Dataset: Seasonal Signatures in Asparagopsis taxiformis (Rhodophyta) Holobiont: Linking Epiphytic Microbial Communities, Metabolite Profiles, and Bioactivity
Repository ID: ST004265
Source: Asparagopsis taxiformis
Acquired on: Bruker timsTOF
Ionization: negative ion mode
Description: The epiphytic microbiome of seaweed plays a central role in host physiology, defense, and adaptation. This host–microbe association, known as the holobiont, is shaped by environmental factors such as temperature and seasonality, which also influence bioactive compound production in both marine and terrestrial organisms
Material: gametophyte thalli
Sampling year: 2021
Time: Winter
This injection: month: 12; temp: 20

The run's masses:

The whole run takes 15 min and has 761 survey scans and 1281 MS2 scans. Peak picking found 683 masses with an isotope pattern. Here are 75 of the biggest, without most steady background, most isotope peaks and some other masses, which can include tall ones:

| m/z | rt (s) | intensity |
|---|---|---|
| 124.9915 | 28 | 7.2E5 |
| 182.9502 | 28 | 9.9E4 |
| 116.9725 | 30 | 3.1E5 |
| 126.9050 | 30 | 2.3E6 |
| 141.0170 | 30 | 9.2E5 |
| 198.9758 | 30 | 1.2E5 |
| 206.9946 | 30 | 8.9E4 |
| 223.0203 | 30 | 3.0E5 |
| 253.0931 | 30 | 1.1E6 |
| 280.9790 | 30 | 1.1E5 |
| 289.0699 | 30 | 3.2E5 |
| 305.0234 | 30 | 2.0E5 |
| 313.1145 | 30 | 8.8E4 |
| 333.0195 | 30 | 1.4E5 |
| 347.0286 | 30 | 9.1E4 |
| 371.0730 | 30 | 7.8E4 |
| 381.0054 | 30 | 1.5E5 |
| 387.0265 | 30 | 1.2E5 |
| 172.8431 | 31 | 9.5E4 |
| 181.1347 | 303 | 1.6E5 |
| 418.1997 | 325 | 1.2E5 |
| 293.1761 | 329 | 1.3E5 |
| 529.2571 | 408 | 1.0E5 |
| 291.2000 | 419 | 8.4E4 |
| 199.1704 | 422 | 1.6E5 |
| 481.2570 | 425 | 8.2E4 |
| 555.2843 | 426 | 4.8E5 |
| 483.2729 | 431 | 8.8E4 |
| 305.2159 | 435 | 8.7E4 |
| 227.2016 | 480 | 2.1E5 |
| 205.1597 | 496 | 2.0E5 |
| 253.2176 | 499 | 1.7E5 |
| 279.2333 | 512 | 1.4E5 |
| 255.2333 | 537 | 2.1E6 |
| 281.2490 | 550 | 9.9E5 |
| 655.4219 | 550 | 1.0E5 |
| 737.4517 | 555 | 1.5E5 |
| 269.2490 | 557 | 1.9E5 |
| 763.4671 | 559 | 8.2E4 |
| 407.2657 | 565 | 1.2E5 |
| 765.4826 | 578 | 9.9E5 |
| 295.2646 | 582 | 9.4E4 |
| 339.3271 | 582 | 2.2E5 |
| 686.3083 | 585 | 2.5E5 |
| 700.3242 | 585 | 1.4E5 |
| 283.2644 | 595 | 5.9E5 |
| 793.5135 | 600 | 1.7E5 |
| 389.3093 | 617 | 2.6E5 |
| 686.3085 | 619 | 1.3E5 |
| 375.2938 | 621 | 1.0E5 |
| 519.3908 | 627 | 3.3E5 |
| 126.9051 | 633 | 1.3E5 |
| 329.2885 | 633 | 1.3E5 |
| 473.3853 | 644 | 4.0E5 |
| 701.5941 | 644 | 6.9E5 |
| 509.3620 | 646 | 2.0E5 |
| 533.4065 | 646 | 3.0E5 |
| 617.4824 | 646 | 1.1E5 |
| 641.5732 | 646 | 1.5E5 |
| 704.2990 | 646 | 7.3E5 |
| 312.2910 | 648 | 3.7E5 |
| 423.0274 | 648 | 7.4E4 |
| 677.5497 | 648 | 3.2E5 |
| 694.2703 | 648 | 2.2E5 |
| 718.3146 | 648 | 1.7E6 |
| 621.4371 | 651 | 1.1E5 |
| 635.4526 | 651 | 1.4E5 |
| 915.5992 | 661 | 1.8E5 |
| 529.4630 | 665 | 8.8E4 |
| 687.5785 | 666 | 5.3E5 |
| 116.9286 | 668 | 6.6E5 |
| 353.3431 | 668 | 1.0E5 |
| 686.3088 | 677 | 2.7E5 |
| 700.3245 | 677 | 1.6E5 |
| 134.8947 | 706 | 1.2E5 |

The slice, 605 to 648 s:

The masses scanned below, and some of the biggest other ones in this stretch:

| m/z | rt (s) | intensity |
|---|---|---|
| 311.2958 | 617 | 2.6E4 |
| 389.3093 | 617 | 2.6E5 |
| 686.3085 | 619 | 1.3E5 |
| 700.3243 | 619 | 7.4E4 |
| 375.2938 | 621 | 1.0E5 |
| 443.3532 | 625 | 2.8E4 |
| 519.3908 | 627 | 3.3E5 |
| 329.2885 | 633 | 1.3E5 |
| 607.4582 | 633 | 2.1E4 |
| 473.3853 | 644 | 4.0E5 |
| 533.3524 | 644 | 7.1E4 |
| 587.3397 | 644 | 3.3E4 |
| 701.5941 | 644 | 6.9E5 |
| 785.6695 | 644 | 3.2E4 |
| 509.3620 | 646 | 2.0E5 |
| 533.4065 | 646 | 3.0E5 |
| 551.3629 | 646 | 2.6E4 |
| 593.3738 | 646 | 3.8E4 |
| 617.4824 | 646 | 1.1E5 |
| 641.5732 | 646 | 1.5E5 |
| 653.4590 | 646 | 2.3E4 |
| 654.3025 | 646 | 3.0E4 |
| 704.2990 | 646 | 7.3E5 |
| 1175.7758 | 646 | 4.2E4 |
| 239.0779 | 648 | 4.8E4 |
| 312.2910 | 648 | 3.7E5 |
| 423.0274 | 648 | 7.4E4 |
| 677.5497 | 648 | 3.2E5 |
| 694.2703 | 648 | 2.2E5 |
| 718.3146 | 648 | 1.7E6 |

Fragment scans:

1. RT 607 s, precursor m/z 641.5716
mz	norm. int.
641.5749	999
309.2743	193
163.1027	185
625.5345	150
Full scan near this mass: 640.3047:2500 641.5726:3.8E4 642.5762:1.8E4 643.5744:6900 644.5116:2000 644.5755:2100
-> Ion formula probably C39H77O6-. This scan alone may not settle the call.

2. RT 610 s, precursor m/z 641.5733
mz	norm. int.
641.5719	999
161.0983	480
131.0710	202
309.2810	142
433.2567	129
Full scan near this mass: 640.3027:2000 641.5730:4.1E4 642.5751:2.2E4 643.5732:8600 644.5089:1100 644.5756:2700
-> Ion formula probably C39H77O6-. This scan alone may not settle the call.

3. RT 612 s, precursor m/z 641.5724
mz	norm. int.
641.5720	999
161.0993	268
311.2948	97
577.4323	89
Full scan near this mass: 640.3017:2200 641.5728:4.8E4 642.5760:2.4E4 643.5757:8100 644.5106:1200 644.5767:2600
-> Ion formula probably C39H77O6-.

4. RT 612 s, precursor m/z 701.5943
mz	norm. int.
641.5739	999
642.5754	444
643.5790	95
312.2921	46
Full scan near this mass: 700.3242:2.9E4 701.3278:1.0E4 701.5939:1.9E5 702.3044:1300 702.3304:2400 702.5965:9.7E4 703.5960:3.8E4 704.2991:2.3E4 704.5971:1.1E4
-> Ion formula probably C41H81O8-. Another ion of the same compound would help confirm this. Estimated probability 0.76.
Fragment ions: 641.5739 C39H77O6- (C2H4O2 lost)

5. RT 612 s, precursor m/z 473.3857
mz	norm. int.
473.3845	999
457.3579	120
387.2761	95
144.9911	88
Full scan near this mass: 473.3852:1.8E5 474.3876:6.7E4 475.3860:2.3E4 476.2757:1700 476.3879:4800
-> Ion formula probably C27H53O6-. Another ion of the same compound would help confirm this.

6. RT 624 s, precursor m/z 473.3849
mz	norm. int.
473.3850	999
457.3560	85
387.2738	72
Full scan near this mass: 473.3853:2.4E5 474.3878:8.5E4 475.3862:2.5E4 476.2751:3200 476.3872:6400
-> Ion formula probably C27H53O6-. This scan alone may not settle the call.

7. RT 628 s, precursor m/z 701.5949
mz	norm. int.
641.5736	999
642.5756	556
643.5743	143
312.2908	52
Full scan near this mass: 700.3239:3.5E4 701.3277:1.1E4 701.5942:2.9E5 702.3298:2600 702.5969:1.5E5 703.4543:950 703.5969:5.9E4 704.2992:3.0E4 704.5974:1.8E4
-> Ion formula probably C41H81O8-. Another ion of the same compound would help confirm this. Estimated probability 0.51.
Fragment ions: 641.5736 C39H77O6- (C2H4O2 lost)

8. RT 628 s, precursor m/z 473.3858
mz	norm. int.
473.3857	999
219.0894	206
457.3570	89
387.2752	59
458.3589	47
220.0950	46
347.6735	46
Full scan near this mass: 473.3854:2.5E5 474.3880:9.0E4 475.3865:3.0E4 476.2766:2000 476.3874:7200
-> Ion formula probably C27H53O6-. This scan alone may not settle the call.

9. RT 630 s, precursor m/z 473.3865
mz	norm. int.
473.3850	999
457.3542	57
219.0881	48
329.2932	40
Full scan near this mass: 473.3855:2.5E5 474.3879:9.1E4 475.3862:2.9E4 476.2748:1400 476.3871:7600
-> Ion formula probably C27H53O6-. This scan alone may not settle the call. Estimated probability 0.82.
Fragment ions: 219.0881 C9H15O6-; 457.3542 C26H49O6- (CH4 lost); 473.3850 C27H53O6- (precursor)

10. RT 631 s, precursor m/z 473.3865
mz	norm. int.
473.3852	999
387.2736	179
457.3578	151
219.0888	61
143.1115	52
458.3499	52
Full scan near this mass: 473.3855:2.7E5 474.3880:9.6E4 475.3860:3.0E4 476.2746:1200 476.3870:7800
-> Ion formula probably C27H53O6-. This scan alone may not settle the call.

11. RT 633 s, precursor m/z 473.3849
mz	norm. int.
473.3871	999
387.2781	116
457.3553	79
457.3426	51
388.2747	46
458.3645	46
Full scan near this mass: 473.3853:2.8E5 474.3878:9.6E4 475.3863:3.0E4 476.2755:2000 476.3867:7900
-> Ion formula probably C27H53O6-. This scan alone may not settle the call.

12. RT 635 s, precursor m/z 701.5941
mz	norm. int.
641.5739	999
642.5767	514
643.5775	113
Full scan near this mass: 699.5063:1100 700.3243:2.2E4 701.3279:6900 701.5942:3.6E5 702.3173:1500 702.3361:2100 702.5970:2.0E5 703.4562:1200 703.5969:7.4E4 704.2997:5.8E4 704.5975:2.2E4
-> Ion formula probably C41H81O8-. Another ion of the same compound would help confirm this. Estimated probability 0.57.
Fragment ions: 641.5739 C39H77O6- (C2H4O2 lost)

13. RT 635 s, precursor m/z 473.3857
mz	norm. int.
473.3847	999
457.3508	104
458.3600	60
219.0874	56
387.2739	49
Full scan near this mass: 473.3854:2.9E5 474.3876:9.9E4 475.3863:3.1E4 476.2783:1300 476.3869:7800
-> Ion formula probably C27H53O6-. This scan alone may not settle the call. Estimated probability 0.82.
Fragment ions: 219.0874 C9H15O6-; 387.2739 C21H39O6- (C6H14 lost); 473.3847 C27H53O6- (precursor)

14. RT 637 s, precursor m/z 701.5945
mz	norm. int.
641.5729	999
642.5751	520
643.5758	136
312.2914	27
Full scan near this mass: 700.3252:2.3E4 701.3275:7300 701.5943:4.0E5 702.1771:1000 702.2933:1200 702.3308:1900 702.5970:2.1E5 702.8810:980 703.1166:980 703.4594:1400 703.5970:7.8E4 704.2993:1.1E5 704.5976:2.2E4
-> Ion formula probably C41H81O8-. Another ion of the same compound would help confirm this. Estimated probability 0.66.
Fragment ions: 641.5729 C39H77O6- (C2H4O2 lost)

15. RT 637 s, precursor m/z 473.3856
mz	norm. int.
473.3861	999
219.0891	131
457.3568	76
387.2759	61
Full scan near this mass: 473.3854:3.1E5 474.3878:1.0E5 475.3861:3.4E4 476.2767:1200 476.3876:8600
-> Composition C27H53O6-; not identified further. This scan alone may not settle the call.

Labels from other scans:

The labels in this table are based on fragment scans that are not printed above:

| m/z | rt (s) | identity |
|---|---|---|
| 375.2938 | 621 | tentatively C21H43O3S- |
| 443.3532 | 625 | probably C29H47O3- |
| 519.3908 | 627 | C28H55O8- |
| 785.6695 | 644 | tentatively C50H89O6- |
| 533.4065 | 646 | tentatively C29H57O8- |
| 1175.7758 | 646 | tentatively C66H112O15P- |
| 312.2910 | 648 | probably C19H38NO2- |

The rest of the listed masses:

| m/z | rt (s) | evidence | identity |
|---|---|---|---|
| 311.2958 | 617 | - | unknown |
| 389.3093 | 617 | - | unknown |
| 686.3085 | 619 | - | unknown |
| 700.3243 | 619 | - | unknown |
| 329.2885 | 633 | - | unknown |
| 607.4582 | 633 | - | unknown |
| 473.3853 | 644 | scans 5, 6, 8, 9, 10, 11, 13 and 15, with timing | probably [M-H]- of the molecule that gives 533.4065 (tentatively C27H54O6) |
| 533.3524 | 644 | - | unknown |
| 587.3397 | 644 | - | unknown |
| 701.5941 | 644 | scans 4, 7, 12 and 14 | tentatively C41H81O8-, which with 641.5732 and 677.5497 fits [M+CH3COO]- of C39H78O6 |
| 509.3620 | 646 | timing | probably [M+Cl]- of the molecule that gives 533.4065 (tentatively C27H54O6) |
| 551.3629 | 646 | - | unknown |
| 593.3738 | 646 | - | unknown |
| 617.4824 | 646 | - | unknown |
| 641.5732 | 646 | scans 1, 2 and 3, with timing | probably [M-H]- of the molecule that gives 701.5941 (tentatively C39H78O6) |
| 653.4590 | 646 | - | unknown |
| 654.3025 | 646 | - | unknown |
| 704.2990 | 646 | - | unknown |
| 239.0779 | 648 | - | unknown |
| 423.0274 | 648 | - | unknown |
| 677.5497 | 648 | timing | probably [M+Cl]- of the molecule that gives 701.5941 (tentatively C39H78O6) |
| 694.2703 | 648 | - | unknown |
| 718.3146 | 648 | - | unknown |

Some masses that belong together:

- At 644 s, 3 masses probably come from one molecule, C39H78O6: 701.5941 [M+CH3COO]-, 641.5732 [M-H]- and 677.5497 [M+Cl]-.
- At 646 s, 3 masses probably come from one molecule, C27H54O6: 533.4065 [M+CH3COO]-, 473.3853 [M-H]- and 509.3620 [M+Cl]-.